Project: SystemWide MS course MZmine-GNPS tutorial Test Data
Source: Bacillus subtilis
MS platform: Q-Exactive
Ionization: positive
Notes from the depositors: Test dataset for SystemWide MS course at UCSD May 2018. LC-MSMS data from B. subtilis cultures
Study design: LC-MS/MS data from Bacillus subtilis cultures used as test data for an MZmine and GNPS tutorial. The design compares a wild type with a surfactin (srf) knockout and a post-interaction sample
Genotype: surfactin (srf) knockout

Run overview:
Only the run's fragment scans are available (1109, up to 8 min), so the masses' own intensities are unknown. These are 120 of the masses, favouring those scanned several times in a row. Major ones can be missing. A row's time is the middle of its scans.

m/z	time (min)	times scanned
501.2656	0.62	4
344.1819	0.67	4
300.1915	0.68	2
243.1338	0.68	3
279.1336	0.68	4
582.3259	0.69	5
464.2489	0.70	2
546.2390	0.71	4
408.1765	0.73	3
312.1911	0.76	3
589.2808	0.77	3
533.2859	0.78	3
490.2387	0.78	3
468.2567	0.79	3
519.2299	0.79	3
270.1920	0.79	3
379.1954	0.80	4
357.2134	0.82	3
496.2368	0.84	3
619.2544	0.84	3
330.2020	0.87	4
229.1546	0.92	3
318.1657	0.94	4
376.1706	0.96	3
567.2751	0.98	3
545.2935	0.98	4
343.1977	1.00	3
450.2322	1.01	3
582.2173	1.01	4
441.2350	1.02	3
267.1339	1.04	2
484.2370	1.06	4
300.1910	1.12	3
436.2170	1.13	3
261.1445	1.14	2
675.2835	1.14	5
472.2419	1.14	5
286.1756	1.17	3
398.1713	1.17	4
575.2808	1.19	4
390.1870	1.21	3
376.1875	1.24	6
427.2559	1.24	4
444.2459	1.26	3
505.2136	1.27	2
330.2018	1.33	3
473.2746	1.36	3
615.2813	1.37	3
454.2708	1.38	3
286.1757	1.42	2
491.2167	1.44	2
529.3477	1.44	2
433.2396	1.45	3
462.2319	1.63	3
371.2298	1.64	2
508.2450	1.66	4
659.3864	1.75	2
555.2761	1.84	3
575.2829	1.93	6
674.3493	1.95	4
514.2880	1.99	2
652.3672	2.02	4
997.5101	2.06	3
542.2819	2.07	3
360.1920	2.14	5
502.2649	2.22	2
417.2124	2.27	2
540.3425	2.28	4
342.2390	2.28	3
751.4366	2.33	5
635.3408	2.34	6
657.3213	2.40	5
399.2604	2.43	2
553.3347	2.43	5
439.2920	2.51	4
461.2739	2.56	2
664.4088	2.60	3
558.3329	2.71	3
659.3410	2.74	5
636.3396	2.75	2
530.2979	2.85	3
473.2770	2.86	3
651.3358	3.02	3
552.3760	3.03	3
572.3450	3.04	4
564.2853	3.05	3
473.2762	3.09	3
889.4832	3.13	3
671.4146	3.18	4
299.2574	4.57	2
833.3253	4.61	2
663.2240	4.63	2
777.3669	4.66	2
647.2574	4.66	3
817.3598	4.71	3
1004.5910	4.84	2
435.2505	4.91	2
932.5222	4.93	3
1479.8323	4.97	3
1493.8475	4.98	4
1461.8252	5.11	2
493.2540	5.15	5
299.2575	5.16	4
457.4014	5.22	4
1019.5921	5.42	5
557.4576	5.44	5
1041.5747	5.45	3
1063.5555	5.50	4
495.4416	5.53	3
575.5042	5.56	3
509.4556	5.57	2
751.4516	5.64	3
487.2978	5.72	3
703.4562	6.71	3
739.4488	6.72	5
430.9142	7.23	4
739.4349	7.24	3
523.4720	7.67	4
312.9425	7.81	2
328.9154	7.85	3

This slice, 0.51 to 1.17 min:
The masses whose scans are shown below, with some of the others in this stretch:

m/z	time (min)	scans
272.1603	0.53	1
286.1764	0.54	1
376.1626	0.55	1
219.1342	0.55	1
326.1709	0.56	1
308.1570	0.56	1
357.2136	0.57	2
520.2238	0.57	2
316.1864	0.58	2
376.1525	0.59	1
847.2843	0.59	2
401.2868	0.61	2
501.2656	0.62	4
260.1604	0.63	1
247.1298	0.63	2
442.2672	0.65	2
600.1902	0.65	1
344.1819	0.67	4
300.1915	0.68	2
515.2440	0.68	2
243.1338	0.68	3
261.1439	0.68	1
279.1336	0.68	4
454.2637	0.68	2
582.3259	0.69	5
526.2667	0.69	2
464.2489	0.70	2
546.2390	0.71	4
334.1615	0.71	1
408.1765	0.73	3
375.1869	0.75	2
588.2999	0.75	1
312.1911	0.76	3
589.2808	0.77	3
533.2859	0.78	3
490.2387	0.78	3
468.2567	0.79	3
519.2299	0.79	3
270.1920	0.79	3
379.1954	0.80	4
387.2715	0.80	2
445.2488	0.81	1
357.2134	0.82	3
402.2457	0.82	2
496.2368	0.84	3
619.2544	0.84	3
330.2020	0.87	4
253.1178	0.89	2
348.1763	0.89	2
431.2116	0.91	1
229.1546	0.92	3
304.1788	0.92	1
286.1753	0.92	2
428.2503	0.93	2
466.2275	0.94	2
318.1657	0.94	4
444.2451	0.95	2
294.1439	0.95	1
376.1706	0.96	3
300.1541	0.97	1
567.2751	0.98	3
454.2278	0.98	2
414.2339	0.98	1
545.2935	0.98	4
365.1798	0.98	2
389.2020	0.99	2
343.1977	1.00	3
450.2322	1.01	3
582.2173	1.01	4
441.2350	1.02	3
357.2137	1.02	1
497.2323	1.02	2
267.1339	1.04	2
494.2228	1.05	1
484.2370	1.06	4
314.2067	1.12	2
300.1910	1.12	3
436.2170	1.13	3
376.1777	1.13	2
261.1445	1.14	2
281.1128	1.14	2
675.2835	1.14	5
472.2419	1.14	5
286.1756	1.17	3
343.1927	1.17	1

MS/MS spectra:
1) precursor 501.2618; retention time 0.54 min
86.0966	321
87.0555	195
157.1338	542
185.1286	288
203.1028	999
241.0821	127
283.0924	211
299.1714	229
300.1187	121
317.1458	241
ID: By mass alone: 157.1338 C8H17N2O+, 87.0555 C3H7N2O+, 86.0966 C5H12N+. Often a marker: 86.0966 (leucine or isoleucine immonium); isomers are possible.

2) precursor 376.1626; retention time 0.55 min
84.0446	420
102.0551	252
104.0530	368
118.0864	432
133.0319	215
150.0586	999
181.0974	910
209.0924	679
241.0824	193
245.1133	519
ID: By mass alone: 118.0864 C5H12NO2+, 102.0551 C4H8NO2+, 84.0446 C4H6NO+. Often a marker: 84.0446 (glutamate or glutamine fragment); isomers are possible.

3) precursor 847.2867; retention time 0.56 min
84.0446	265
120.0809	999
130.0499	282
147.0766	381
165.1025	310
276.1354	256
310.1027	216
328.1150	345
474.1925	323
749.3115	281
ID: Ion formula probably C32H48N8O17P+.
Peaks:
  749.3115 C32H45N8O13+ loss of H3PO4
  165.1025 C9H13N2O+
  147.0766 C5H11N2O3+
  130.0499 C5H8NO3+
  120.0809 C8H10N+
  84.0446 C4H6NO+

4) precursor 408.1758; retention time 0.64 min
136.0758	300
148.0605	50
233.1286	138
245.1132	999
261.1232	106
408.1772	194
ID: [M+H]+ of C19H25N3O7; probably Tyr-Pro-Glu, NC(Cc1ccc(O)cc1)C(=O)N1CCCC1C(=O)NC(CCC(=O)O)C(=O)O or a near isomer. Class: Polypeptides.
Peaks:
  408.1772 precursor
  261.1232 C14H17N2O3+ loss of C5H9NO4
  245.1132 C10H17N2O5+ loss of C9H9NO2
  233.1286 C13H17N2O2+ loss of C6H9NO5
  148.0605 C5H10NO4+
  136.0758 C8H10NO+

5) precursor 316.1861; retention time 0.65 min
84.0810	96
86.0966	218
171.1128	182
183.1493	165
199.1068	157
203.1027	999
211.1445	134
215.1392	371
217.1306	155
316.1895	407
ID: Tentatively Ile-Pro-Ser, CCC(C)C(N)C(=O)N1CCCC1C(=O)NC(CO)C(=O)O or a related isomer (C14H25N3O5, [M+H]+). Class: Polypeptides.
Chance of each structure for C14H25N3O5 [M+H]+:
  Ile-Pro-Ser, CCC(C)C(N)C(=O)N1CCCC1C(=O)NC(CO)C(=O)O 0.25
  Leu-Pro-Ser, CC(C)CC(N)C(=O)N1CCCC1C(=O)NC(CO)C(=O)O 0.20
  other 0.55
Peaks:
  316.1895 precursor
  215.1392 C10H19N2O3+ loss of C4H7NO2
  211.1445 C11H19N2O2+ loss of C3H7NO3
  203.1027 C8H15N2O4+ loss of C6H11NO
  199.1068 C9H15N2O3+ loss of C5H11NO2
  183.1493 C10H19N2O+ loss of C4H7NO4
  171.1128 C8H15N2O2+ loss of C6H11NO3
  86.0966 C5H12N+
  84.0810 C5H10N+

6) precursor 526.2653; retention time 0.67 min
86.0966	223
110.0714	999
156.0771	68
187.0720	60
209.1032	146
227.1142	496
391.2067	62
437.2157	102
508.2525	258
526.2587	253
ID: Ion C22H36N7O8+, likely [M+H]+ of C22H35N7O8; structure open. Class: Polypeptides.
Chance of each structure for C22H35N7O8 [M+H]+:
  CCC(C)C(NC(=O)CNC(=O)C(N)CCC(=O)O)C(=O)NC(Cc1cnc[nH]1)C(=O)NC(C)C(=O)O (in silico) 0.14
  CC(C)CC(NC(=O)CNC(=O)C(N)CCC(=O)O)C(=O)NC(Cc1cnc[nH]1)C(=O)NC(C)C(=O)O 0.08
  other 0.78
Peaks:
  526.2587 precursor
  508.2525 C22H34N7O7+ loss of H2O
  437.2157 C19H29N6O6+ loss of C3H7NO2
  391.2067 C17H31N2O8+ loss of C5H5N5
  227.1142 C9H15N4O3+
  156.0771 C6H10N3O2+
  110.0714 C5H8N3+
  86.0966 C5H12N+

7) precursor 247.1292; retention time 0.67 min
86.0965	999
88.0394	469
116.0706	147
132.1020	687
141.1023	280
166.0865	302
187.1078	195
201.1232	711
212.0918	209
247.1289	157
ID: [M+H]+, C10H18N2O5, N(C(=O)C(N)CC(=O)O)C(CC(C)C)C(=O)O, aspartylleucine [level 2] No standard was run, so an isomer is possible. Compound class: Organic acids and derivatives > Carboxylic acids and derivatives.
Peaks:
  247.1289 precursor
  212.0918 C10H14NO4+ loss of H2O + NH3
  201.1232 C9H17N2O3+ loss of CH2O2
  187.1078 C8H15N2O3+ loss of C2H4O2
  166.0865 C9H12NO2+
  141.1023 C7H13N2O+ loss of C3H6O4
  132.1020 C6H14NO2+ loss of C4H5NO3
  116.0706 C5H10NO2+ loss of C5H9NO3
  88.0394 C3H6NO2+ loss of C7H13NO3
  86.0965 C5H12N+ loss of C5H7NO5

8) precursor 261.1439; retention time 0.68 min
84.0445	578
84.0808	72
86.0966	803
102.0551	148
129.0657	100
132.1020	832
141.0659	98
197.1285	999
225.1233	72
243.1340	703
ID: Ion C11H21N2O5+, likely [M+H]+ of C11H20N2O5; structure open.
Chance of each structure for C11H20N2O5 [M+H]+:
  Glu-Leu, CC(C)CC(NC(=O)C(N)CCC(=O)O)C(=O)O 0.50
  glutamylisoleucine, CCC(C)C(NC(=O)C(N)CCC(=O)O)C(=O)O 0.04
  other 0.46
Peaks:
  243.1340 C11H19N2O4+ loss of H2O
  225.1233 C11H17N2O3+ loss of 2 H2O
  197.1285 C10H17N2O2+ loss of CH2O2 + H2O
  141.0659 C6H9N2O2+ loss of C5H12O3
  132.1020 C6H14NO2+ loss of C5H7NO3
  129.0657 C5H9N2O2+ loss of C6H12O3
  102.0551 C4H8NO2+ loss of C7H13NO3
  86.0966 C5H12N+ loss of C6H9NO5
  84.0808 C5H10N+ loss of C6H11NO5
  84.0445 C4H6NO+ loss of C7H15NO4

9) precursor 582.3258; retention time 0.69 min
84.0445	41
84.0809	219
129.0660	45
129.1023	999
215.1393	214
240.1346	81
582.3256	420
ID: Ion formula C26H44N7O8+; adduct and structure open. Class: Polypeptides.
Peaks:
  582.3256 precursor
  240.1346 C11H18N3O3+
  215.1393 C10H19N2O3+
  129.1023 C6H13N2O+
  129.0660 C5H9N2O2+
  84.0809 C5H10N+
  84.0445 C4H6NO+

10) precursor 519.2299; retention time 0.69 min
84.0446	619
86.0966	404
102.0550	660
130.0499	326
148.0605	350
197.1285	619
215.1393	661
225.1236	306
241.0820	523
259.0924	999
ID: Ion C21H35N4O11+, likely [M+H]+ of C21H34N4O11; structure open. Class: Polypeptides.
Chance of each structure for C21H34N4O11 [M+H]+:
  CC(C)CC(NC(=O)C(N)CCC(=O)O)C(=O)NC(CCC(=O)O)C(=O)NC(CCC(=O)O)C(=O)O (in silico) 0.15
  other 0.85
Peaks:
  259.0924 C10H15N2O6+
  241.0820 C10H13N2O5+
  225.1236 C11H17N2O3+
  215.1393 C10H19N2O3+
  197.1285 C10H17N2O2+
  148.0605 C5H10NO4+
  130.0499 C5H8NO3+
  102.0550 C4H8NO2+
  86.0966 C5H12N+
  84.0446 C4H6NO+

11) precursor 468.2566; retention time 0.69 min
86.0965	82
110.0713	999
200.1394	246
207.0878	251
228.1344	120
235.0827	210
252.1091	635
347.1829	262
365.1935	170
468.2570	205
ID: Ion C20H34N7O6+, likely [M+H]+ of C20H33N7O6; structure open. Class: Polypeptides.
Peaks:
  468.2570 precursor
  365.1935 C16H25N6O4+ loss of C4H9NO2
  347.1829 C16H23N6O3+ loss of C4H11NO3
  252.1091 C10H14N5O3+
  235.0827 C10H11N4O3+
  228.1344 C10H18N3O3+
  207.0878 C9H11N4O2+
  200.1394 C9H18N3O2+
  110.0713 C5H8N3+
  86.0965 C5H12N+

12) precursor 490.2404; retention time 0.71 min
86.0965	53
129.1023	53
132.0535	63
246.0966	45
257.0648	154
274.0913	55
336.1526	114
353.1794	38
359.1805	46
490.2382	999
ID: Elutes with scan 11, and together they fit one molecule, C20H33N7O6, as [M+H]+ there and [M+Na]+ here. The ion is then C20H33N7NaO6+.
Chance of each structure for C20H33N7O6 [M+Na]+:
  COC(=O)C(C)NC(=O)C(CC(C)C)NC(=O)C(CC(N)=O)NC(=O)C(N)Cc1cnc[nH]1 (in silico) 0.11
  other 0.89
Peaks:
  490.2382 precursor
  359.1805 C15H24N6NaO3+ loss of C5H9NO3
  353.1794 C14H26N4NaO5+ loss of C6H7N3O
  336.1526 C14H23N3NaO5+ loss of C6H10N4O
  274.0913 C10H13N5NaO3+
  257.0648 C10H10N4NaO3+
  132.0535 C5H7N3Na+
  129.1023 C6H13N2O+
  86.0965 C5H12N+

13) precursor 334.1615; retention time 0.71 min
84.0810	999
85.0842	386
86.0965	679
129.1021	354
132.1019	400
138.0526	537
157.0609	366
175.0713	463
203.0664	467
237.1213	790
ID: Ion C13H24N3O7+, likely [M+H]+ of C13H23N3O7; structure open. Class: Polypeptides.
Peaks:
  203.0664 C7H11N2O5+ loss of C6H13NO2
  175.0713 C6H11N2O4+ loss of C7H13NO3
  157.0609 C6H9N2O3+ loss of C7H15NO4
  132.1019 C6H14NO2+
  129.1021 C6H13N2O+
  86.0965 C5H12N+
  84.0810 C5H10N+

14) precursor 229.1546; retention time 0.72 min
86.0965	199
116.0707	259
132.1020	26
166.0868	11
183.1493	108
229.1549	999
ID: Ion C11H21N2O3+, likely [M+H]+ of C11H20N2O3; structure open. Class: Carboxylic acids and derivatives.
Chance of each structure for C11H20N2O3 [M+H]+:
  Leucylproline, CC(C)CC(N)C(=O)N1CCCC1C(=O)O 0.05
  Pro-ile, CCC(C)C(NC(=O)C1CCCN1)C(=O)O 0.04
  H-Ile-Pro-OH, CCC(C)C(N)C(=O)N1CCCC1C(=O)O 0.04
  other 0.87
Peaks:
  229.1549 precursor
  183.1493 C10H19N2O+ loss of CH2O2
  166.0868 C9H12NO2+
  132.1020 C6H14NO2+ loss of C5H7NO
  116.0707 C5H10NO2+ loss of C6H11NO
  86.0965 C5H12N+ loss of C6H9NO3

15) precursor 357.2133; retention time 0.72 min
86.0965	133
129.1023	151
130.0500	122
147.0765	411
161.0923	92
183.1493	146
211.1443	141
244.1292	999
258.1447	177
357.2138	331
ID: Tentatively Ile-Pro-Gln, CCC(C)C(N)C(=O)N1CCCC1C(=O)NC(CCC(N)=O)C(=O)O or a related isomer (C16H28N4O5, [M+H]+).
Chance of each structure for C16H28N4O5 [M+H]+:
  Ile-Pro-Gln, CCC(C)C(N)C(=O)N1CCCC1C(=O)NC(CCC(N)=O)C(=O)O 0.38
  Leu-Pro-Gln, CC(C)CC(N)C(=O)N1CCCC1C(=O)NC(CCC(N)=O)C(=O)O 0.20
  other 0.42
Peaks:
  357.2138 precursor
  258.1447 C11H20N3O4+ loss of C5H9NO
  244.1292 C10H18N3O4+ loss of C6H11NO
  211.1443 C11H19N2O2+ loss of C5H10N2O3
  183.1493 C10H19N2O+ loss of C6H10N2O4
  161.0923 C6H13N2O3+ loss of C10H16N2O2
  147.0765 C5H11N2O3+
  130.0500 C5H8NO3+
  129.1023 C6H13N2O+
  86.0965 C5H12N+

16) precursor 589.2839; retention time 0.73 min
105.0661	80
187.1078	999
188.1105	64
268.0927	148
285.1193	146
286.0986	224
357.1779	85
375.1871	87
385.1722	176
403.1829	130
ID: Ion C24H41N6O11+, likely [M+H]+ of C24H40N6O11; structure open.
Peaks:
  403.1829 C16H27N4O8+ loss of C8H14N2O3
  357.1779 C15H25N4O6+
  268.0927 C11H14N3O5+
  187.1078 C8H15N2O3+
  105.0661 C3H9N2O2+

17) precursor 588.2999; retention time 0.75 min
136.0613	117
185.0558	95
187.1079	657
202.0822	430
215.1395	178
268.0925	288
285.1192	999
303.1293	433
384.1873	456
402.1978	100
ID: Ion C24H42N7O10+, likely [M+H]+ of C24H41N7O10; structure open. Class: Carboxylic acids and derivatives.
Peaks:
  402.1978 C16H28N5O7+ loss of C8H14N2O3
  268.0925 C11H14N3O5+
  215.1395 C10H19N2O3+
  202.0822 C7H12N3O4+
  187.1079 C8H15N2O3+
  185.0558 C7H9N2O4+

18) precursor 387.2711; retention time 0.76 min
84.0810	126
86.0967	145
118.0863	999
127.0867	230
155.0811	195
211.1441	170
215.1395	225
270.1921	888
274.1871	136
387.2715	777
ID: Ion C17H35N6O4+, likely [M+H]+ of C17H34N6O4; structure open.
Peaks:
  387.2715 precursor
  274.1871 C11H24N5O3+ loss of C6H11NO
  270.1921 C12H24N5O2+ loss of C5H11NO2
  215.1395 C10H19N2O3+ loss of C7H16N4O
  211.1441 C11H19N2O2+ loss of C6H16N4O2
  155.0811 C7H11N2O2+
  127.0867 C6H11N2O+
  118.0863 C5H12NO2+
  86.0967 C5H12N+
  84.0810 C5H10N+

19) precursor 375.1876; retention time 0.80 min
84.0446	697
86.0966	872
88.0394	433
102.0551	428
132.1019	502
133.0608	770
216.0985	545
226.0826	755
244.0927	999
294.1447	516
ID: Tentatively Asp-Gln-Ile, CCC(C)C(NC(=O)C(CCC(N)=O)NC(=O)C(N)CC(=O)O)C(=O)O or a related isomer (C15H26N4O7, [M+H]+).
Peaks:
  294.1447 C14H20N3O4+
  244.0927 C9H14N3O5+ loss of C6H13NO2
  226.0826 C9H12N3O4+ loss of C6H15NO3
  216.0985 C8H14N3O4+ loss of C7H13NO3
  133.0608 C4H9N2O3+
  132.1019 C6H14NO2+
  102.0551 C4H8NO2+
  88.0394 C3H6NO2+
  86.0966 C5H12N+
  84.0446 C4H6NO+

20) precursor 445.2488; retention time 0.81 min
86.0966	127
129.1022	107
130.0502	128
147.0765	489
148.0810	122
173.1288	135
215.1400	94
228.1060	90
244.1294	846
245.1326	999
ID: Formula candidates: C20H37N4O5S+ 0.12. By mass alone: 147.0765 C5H11N2O3+, 130.0502 C5H8NO3+, 86.0966 C5H12N+.

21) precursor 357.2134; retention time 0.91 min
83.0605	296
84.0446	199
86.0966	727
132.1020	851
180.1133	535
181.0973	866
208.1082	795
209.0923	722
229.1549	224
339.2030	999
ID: Ion C16H29N4O5+, likely [M+H]+ of C16H28N4O5; structure open.
Chance of each structure for C16H28N4O5 [M+H]+:
  Gln-Pro-Leu, CC(C)CC(NC(=O)C1CCCN1C(=O)C(N)CCC(N)=O)C(=O)O 0.27
  Gln-Pro-Ile, CCC(C)C(NC(=O)C1CCCN1C(=O)C(N)CCC(N)=O)C(=O)O 0.15
  other 0.58
Peaks:
  339.2030 C16H27N4O4+ loss of H2O
  229.1549 C11H21N2O3+ loss of C5H8N2O2
  209.0923 C10H13N2O3+ loss of C6H16N2O2
  208.1082 C10H14N3O2+ loss of C6H15NO3
  181.0973 C9H13N2O2+ loss of C7H16N2O3
  180.1133 C9H14N3O+ loss of C7H15NO4
  132.1020 C6H14NO2+
  86.0966 C5H12N+
  84.0446 C4H6NO+
  83.0605 C4H7N2+

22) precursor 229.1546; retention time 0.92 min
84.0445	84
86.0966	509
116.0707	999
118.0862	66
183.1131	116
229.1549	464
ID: Ion formula C11H21N2O3+; adduct and structure open. Class: Carboxylic acids and derivatives.
Peaks:
  229.1549 precursor
  183.1131 C9H15N2O2+ loss of C2H6O
  118.0862 C5H12NO2+ loss of C6H9NO
  116.0707 C5H10NO2+ loss of C6H11NO
  86.0966 C5H12N+ loss of C6H9NO3
  84.0445 C4H6NO+ loss of C7H15NO2

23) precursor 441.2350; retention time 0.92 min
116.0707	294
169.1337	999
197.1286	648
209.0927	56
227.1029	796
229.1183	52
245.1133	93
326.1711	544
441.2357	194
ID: Ion C20H33N4O7+, likely [M+H]+ of C20H32N4O7; structure open. Class: Polypeptides.
Chance of each structure for C20H32N4O7 [M+H]+:
  CC(C)C(NC(=O)C1CCCN1)C(=O)NC(CCC(=O)O)C(=O)N1CCCC1C(=O)O (in silico) 0.22
  other 0.78
Peaks:
  441.2357 precursor
  326.1711 C15H24N3O5+ loss of C5H9NO2
  245.1133 C10H17N2O5+ loss of C10H16N2O2
  229.1183 C10H17N2O4+
  227.1029 C10H15N2O4+
  209.0927 C10H13N2O3+
  197.1286 C10H17N2O2+
  169.1337 C9H17N2O+
  116.0707 C5H10NO2+

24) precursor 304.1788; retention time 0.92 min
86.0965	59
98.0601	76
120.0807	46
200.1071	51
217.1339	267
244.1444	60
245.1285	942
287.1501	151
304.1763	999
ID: [M+H]+ of C15H21N5O2; probably N=C(N)NCCCC1NC(=O)C(Cc2ccccc2)NC1=O or a near isomer. Class: Carboxylic acids and derivatives.
Peaks:
  304.1763 precursor
  287.1501 C15H19N4O2+ loss of NH3
  245.1285 C14H17N2O2+ loss of CH5N3
  244.1444 C14H18N3O+ loss of CH4N2O
  217.1339 C13H17N2O+ loss of C2H5N3O
  200.1071 C13H14NO+ loss of C2H8N4O
  120.0807 C8H10N+ loss of C7H12N4O2
  98.0601 C5H8NO+
  86.0965 C5H12N+

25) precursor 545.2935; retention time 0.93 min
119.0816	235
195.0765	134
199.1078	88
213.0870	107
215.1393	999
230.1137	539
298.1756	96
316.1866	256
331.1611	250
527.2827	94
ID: Ion C23H41N6O9+, likely [M+H]+ of C23H40N6O9; structure open. Class: Carboxylic acids and derivatives.
Chance of each structure for C23H40N6O9 [M+H]+:
  CC(C)C(NC(=O)C1CCCN1C(=O)C(NC(=O)C(CCC(N)=O)NC(=O)C(N)C(C)O)C(C)O)C(=O)O (in silico) 0.22
  other 0.78
Peaks:
  527.2827 C23H39N6O8+ loss of H2O
  331.1611 C13H23N4O6+
  316.1866 C14H26N3O5+
  298.1756 C14H24N3O4+
  230.1137 C9H16N3O4+
  215.1393 C10H19N2O3+
  213.0870 C9H13N2O4+
  199.1078 C9H15N2O3+
  195.0765 C9H11N2O3+
  119.0816 C4H11N2O2+

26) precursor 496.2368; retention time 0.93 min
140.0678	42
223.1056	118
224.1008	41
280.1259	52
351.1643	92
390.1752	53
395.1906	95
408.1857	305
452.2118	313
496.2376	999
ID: Ion formula probably C20H35N5NaO8+. This ion alone may not settle the call.
Peaks:
  496.2376 precursor
  408.1857 C16H27N5NaO6+ loss of C4H8O2
  390.1752 C16H25N5NaO5+ loss of C4H10O3
  351.1643 C14H24N4NaO5+ loss of C6H11NO3
  224.1008 C8H15N3NaO3+
  223.1056 C9H16N2NaO3+
  140.0678 C5H11NNaO2+

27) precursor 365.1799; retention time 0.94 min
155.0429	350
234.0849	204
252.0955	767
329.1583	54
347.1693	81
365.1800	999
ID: Ion C15H26N4NaO5+, likely [M+Na]+ of C15H26N4O5; structure open.
Peaks:
  365.1800 precursor
  347.1693 C15H24N4NaO4+ loss of H2O
  252.0955 C9H15N3NaO4+ loss of C6H11NO
  234.0849 C9H13N3NaO3+ loss of C6H13NO2
  155.0429 C4H8N2NaO3+

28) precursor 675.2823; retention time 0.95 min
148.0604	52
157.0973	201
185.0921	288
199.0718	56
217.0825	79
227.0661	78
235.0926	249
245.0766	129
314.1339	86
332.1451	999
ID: Ion C27H43N6O14+, likely [M+H]+ of C27H42N6O14; structure open. Class: Polypeptides.
Peaks:
  314.1339 C13H20N3O6+
  245.0766 C9H13N2O6+
  235.0926 C8H15N2O6+
  227.0661 C9H11N2O5+
  185.0921 C8H13N2O3+
  157.0973 C7H13N2O2+
  148.0604 C5H10NO4+

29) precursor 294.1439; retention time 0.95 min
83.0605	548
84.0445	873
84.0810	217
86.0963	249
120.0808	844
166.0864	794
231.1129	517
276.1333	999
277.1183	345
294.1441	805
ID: Tentatively Gln-Phe, NC(=O)CCC(N)C(=O)NC(Cc1ccccc1)C(=O)O or a related isomer (C14H19N3O4, [M+H]+). Class: Carboxylic acids and derivatives.
Peaks:
  294.1441 precursor
  277.1183 C14H17N2O4+ loss of NH3
  276.1333 C14H18N3O3+ loss of H2O
  231.1129 C13H15N2O2+ loss of CH5NO2
  166.0864 C9H12NO2+ loss of C5H8N2O2
  120.0808 C8H10N+ loss of C6H10N2O4
  86.0963 C5H12N+
  84.0810 C5H10N+
  84.0445 C4H6NO+
  83.0605 C4H7N2+

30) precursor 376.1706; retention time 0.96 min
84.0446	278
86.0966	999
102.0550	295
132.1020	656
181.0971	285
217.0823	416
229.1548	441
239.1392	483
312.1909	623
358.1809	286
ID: Ion C15H26N3O8+, likely [M+H]+ of C15H25N3O8; structure open. Class: Polypeptides.
Peaks:
  239.1392 C12H19N2O3+ loss of C3H7NO5
  229.1548 C11H21N2O3+ loss of C4H5NO5
  217.0823 C8H13N2O5+ loss of C7H13NO3
  181.0971 C9H13N2O2+ loss of C6H13NO6
  132.1020 C6H14NO2+
  102.0550 C4H8NO2+
  86.0966 C5H12N+
  84.0446 C4H6NO+

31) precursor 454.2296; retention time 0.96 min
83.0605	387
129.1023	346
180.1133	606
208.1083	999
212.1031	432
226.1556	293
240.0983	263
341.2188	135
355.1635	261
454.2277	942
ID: Ion formula probably C20H32N5O7+.
Peaks:
  454.2277 precursor
  341.2188 C16H29N4O4+ loss of C4H3NO3
  240.0983 C10H14N3O4+
  226.1556 C11H20N3O2+
  212.1031 C9H14N3O3+
  208.1083 C10H14N3O2+
  180.1133 C9H14N3O+
  129.1023 C6H13N2O+
  83.0605 C4H7N2+

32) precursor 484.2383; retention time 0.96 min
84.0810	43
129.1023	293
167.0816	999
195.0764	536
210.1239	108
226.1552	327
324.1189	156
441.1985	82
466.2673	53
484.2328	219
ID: Ion formula C19H35N5NaO8+; adduct and structure open. This ion alone may not settle the call.
Peaks:
  484.2328 precursor
  226.1552 C11H20N3O2+
  210.1239 C10H16N3O2+
  195.0764 C9H11N2O3+
  167.0816 C8H11N2O2+
  129.1023 C6H13N2O+
  84.0810 C5H10N+

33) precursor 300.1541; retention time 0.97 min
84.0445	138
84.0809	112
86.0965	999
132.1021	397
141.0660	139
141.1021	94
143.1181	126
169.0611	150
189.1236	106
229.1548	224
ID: Ion C13H22N3O5+, likely [M+H]+ of C13H21N3O5; structure open.
Chance of each structure for C13H21N3O5 [M+H]+:
  CC(C)CC(NC(=O)CNC(=O)C1CCC(=O)N1)C(=O)O (in silico) 0.15
  other 0.85
Peaks:
  229.1548 C11H21N2O3+ loss of C2HNO2
  189.1236 C8H17N2O3+ loss of C5H5NO2
  169.0611 C7H9N2O3+ loss of C6H13NO2
  143.1181 C7H15N2O+ loss of C6H7NO4
  141.1021 C7H13N2O+ loss of C6H9NO4
  141.0660 C6H9N2O2+ loss of C7H13NO3
  132.1021 C6H14NO2+ loss of C7H8N2O3
  86.0965 C5H12N+
  84.0809 C5H10N+
  84.0445 C4H6NO+

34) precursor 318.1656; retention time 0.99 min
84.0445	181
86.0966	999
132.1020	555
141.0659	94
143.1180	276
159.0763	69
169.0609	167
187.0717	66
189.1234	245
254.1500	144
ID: Ion C13H24N3O6+, likely [M+H]+ of C13H23N3O6; structure open.
Chance of each structure for C13H23N3O6 [M+H]+:
  Glu-Gly-Leu, CC(C)CC(NC(=O)CNC(=O)C(N)CCC(=O)O)C(=O)O 0.16
  Glu-Gly-Ile, CCC(C)C(NC(=O)CNC(=O)C(N)CCC(=O)O)C(=O)O 0.08
  other 0.76
Peaks:
  254.1500 C12H20N3O3+ loss of CH2O2 + H2O
  189.1234 C8H17N2O3+ loss of C5H7NO3
  187.0717 C7H11N2O4+ loss of C6H13NO2
  169.0609 C7H9N2O3+ loss of C6H15NO3
  159.0763 C6H11N2O3+ loss of C7H13NO3
  143.1180 C7H15N2O+ loss of C6H9NO5
  141.0659 C6H9N2O2+ loss of C7H15NO4
  132.1020 C6H14NO2+ loss of C7H10N2O4
  86.0966 C5H12N+
  84.0445 C4H6NO+

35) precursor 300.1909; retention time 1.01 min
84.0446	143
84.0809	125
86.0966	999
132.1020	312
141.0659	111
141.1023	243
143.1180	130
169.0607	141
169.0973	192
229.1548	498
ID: Formula candidates: C14H26N3O4+ 0.10. By mass alone: 169.0607 C7H9N2O3+, 141.0659 C6H9N2O2+, 86.0966 C5H12N+, 84.0809 C5H10N+, 84.0446 C4H6NO+. Often a marker: 86.0966 (leucine or isoleucine immonium); isomers are possible.

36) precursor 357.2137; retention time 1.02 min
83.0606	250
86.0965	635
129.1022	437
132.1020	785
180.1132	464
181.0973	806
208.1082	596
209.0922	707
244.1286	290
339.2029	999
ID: Ion C16H29N4O5+, likely [M+H]+ of C16H28N4O5; structure open.
Chance of each structure for C16H28N4O5 [M+H]+:
  Gln-Pro-Leu, CC(C)CC(NC(=O)C1CCCN1C(=O)C(N)CCC(N)=O)C(=O)O 0.27
  Gln-Pro-Ile, CCC(C)C(NC(=O)C1CCCN1C(=O)C(N)CCC(N)=O)C(=O)O 0.15
  other 0.58
Peaks:
  339.2029 C16H27N4O4+ loss of H2O
  244.1286 C10H18N3O4+ loss of C6H11NO
  209.0922 C10H13N2O3+ loss of C6H16N2O2
  208.1082 C10H14N3O2+ loss of C6H15NO3
  181.0973 C9H13N2O2+ loss of C7H16N2O3
  180.1132 C9H14N3O+ loss of C7H15NO4
  132.1020 C6H14NO2+
  129.1022 C6H13N2O+
  86.0965 C5H12N+
  83.0606 C4H7N2+

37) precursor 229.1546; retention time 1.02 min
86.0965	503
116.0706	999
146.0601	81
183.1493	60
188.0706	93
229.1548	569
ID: Ion formula C11H21N2O3+; adduct and structure open. Class: Carboxylic acids and derivatives.
Peaks:
  229.1548 precursor
  183.1493 C10H19N2O+ loss of CH2O2
  116.0706 C5H10NO2+ loss of C6H11NO
  86.0965 C5H12N+ loss of C6H9NO3

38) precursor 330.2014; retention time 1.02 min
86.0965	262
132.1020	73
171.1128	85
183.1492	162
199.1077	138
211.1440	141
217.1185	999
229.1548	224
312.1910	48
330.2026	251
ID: Ion C15H28N3O5+, likely [M+H]+ of C15H27N3O5; structure open. Class: Carboxylic acids and derivatives.
Peaks:
  330.2026 precursor
  312.1910 C15H26N3O4+ loss of H2O
  229.1548 C11H21N2O3+ loss of C4H7NO2
  217.1185 C9H17N2O4+ loss of C6H11NO
  211.1440 C11H19N2O2+ loss of C4H9NO3
  199.1077 C9H15N2O3+ loss of C6H13NO2
  183.1492 C10H19N2O+ loss of C5H9NO4
  171.1128 C8H15N2O2+ loss of C7H13NO3
  132.1020 C6H14NO2+ loss of C9H14N2O3
  86.0965 C5H12N+

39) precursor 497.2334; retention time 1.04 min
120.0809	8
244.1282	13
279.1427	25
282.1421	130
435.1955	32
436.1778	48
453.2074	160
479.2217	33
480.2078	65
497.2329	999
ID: Ion C19H34N6NaO8+, likely [M+Na]+ of C19H34N6O8; structure open.
Peaks:
  497.2329 precursor
  480.2078 C19H31N5NaO8+ loss of NH3
  479.2217 C19H32N6NaO7+ loss of H2O
  435.1955 C17H28N6NaO6+ loss of C2H6O2
  120.0809 C8H10N+

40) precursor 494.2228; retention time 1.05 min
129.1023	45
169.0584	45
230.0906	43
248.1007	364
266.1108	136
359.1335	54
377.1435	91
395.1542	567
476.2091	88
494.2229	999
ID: Ion C20H33N5NaO8+, likely [M+Na]+ of C20H33N5O8; structure open.
Peaks:
  494.2229 precursor
  395.1542 C15H24N4NaO7+ loss of C5H9NO
  377.1435 C15H22N4NaO6+ loss of C5H11NO2
  248.1007 C10H15N3NaO3+
  230.0906 C10H13N3NaO2+
  169.0584 C5H10N2NaO3+
  129.1023 C6H13N2O+

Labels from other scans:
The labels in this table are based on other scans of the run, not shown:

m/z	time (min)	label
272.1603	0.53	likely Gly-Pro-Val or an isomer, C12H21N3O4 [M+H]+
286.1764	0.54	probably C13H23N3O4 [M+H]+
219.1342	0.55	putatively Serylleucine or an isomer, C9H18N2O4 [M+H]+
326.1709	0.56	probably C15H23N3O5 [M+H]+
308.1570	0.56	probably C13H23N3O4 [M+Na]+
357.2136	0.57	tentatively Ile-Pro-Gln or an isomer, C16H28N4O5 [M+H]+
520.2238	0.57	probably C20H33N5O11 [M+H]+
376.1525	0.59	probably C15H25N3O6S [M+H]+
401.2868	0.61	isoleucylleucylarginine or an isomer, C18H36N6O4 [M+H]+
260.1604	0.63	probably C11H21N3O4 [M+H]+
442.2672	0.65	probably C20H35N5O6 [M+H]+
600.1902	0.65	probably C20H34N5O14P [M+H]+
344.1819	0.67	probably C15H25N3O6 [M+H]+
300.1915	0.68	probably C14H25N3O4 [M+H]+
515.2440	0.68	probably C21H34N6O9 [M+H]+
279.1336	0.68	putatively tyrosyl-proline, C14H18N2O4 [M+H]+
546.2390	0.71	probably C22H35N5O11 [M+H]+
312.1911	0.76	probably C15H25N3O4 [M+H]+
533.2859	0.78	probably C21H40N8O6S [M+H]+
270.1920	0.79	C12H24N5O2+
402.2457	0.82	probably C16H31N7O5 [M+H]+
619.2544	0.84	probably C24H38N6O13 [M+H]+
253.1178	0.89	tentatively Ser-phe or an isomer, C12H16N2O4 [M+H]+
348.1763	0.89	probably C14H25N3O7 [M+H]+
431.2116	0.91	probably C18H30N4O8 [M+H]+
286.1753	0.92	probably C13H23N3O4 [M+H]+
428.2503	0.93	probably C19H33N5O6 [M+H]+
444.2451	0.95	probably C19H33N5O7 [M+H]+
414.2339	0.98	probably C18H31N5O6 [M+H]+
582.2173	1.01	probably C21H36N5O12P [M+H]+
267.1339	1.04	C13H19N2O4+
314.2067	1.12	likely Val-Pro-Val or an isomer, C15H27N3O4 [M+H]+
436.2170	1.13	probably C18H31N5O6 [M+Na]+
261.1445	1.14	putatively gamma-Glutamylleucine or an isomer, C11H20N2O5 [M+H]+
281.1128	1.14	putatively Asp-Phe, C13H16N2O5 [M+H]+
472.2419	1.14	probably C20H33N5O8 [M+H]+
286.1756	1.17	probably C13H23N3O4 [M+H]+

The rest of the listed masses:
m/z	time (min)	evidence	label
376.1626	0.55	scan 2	unlabelled
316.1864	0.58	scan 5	tentatively Ile-Pro-Ser or an isomer, C14H25N3O5 [M+H]+
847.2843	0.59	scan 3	tentatively C32H48N8O17P+
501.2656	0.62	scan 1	unlabelled
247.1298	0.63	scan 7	putatively aspartylleucine or an isomer, C10H18N2O5 [M+H]+
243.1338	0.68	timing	probably [M+H-H2O]+ of the molecule that gives 261.1439 (C11H20N2O5)
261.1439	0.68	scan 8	probably C11H20N2O5 [M+H]+
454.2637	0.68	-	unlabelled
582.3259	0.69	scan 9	C26H44N7O8+
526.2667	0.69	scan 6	probably C22H35N7O8 [M+H]+
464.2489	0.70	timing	probably [M+Na]+ of the molecule that gives 442.2672 (C20H35N5O6)
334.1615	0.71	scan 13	probably C13H23N3O7 [M+H]+
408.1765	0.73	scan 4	likely Tyr-Pro-Glu or an isomer, C19H25N3O7 [M+H]+
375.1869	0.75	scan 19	tentatively Asp-Gln-Ile or an isomer, C15H26N4O7 [M+H]+
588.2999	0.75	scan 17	probably C24H41N7O10 [M+H]+
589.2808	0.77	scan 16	probably C24H40N6O11 [M+H]+
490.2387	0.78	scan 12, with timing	probably [M+Na]+ of the molecule that gives 468.2567 (C20H33N7O6)
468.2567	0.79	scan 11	probably C20H33N7O6 [M+H]+
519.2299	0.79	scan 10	probably C21H34N4O11 [M+H]+
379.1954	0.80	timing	probably [M+Na]+ of the molecule that gives 357.2134 (tentatively Ile-Pro-Gln or an isomer)
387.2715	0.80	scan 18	probably C17H34N6O4 [M+H]+
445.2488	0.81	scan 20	unlabelled
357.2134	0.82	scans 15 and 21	tentatively Ile-Pro-Gln or an isomer, C16H28N4O5 [M+H]+
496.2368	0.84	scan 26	tentatively C20H35N5NaO8+
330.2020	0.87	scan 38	probably C15H27N3O5 [M+H]+
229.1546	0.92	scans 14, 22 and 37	probably C11H20N2O3 [M+H]+
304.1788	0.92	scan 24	likely N=C(N)NCCCC1NC(=O)C(Cc2ccccc2)NC1=O or an isomer, C15H21N5O2 [M+H]+
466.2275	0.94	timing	probably [M+Na]+ of the molecule that gives 444.2451 (C19H33N5O7)
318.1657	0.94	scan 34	probably C13H23N3O6 [M+H]+
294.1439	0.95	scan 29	tentatively Gln-Phe or an isomer, C14H19N3O4 [M+H]+
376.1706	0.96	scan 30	probably C15H25N3O8 [M+H]+
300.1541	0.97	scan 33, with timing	probably [M+H-H2O]+ of the molecule that gives 318.1657 (C13H23N3O6)
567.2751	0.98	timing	probably [M+Na]+ of the molecule that gives 545.2935 (C23H40N6O9)
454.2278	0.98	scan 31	tentatively C20H32N5O7+
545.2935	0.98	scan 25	probably C23H40N6O9 [M+H]+
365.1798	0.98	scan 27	probably C15H26N4O5 [M+Na]+
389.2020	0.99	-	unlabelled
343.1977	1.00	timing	probably [M+H]+ of the molecule that gives 365.1798 (C15H26N4O5)
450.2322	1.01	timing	probably [M+Na]+ of the molecule that gives 428.2503 (C19H33N5O6)
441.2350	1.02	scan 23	probably C20H32N4O7 [M+H]+
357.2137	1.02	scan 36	probably C16H28N4O5 [M+H]+
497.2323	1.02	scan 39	probably C19H34N6O8 [M+Na]+
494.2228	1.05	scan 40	probably C20H33N5O8 [M+Na]+
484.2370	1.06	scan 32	probably C19H35N5NaO8+
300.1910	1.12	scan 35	unlabelled
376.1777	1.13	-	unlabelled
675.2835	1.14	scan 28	probably C27H42N6O14 [M+H]+
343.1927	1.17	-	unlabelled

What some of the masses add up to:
- At 0.65 min, 2 masses probably come from one molecule, C20H35N5O6: 442.2672 [M+H]+ and 464.2489 [M+Na]+.
- At 0.68 min, 2 masses probably come from one molecule, C11H20N2O5: 261.1439 [M+H]+ and 243.1338 [M+H-H2O]+.
- At 0.79 min, 2 masses probably come from one molecule, C20H33N7O6: 468.2567 [M+H]+ and 490.2387 [M+Na]+.
- At 0.82 min, 2 masses probably come from one molecule, tentatively Ile-Pro-Gln or an isomer (C16H28N4O5): 357.2134 [M+H]+ and 379.1954 [M+Na]+.
- At 0.93 min, 2 masses probably come from one molecule, C19H33N5O6: 428.2503 [M+H]+ and 450.2322 [M+Na]+.
- At 0.94 min, 2 masses probably come from one molecule, C13H23N3O6: 318.1657 [M+H]+ and 300.1541 [M+H-H2O]+.
- At 0.95 min, 2 masses probably come from one molecule, C19H33N5O7: 444.2451 [M+H]+ and 466.2275 [M+Na]+.
- At 0.98 min, 2 masses probably come from one molecule, C23H40N6O9: 545.2935 [M+H]+ and 567.2751 [M+Na]+.
- At 0.98 min, 2 masses probably come from one molecule, C15H26N4O5: 365.1798 [M+Na]+ and 343.1977 [M+H]+.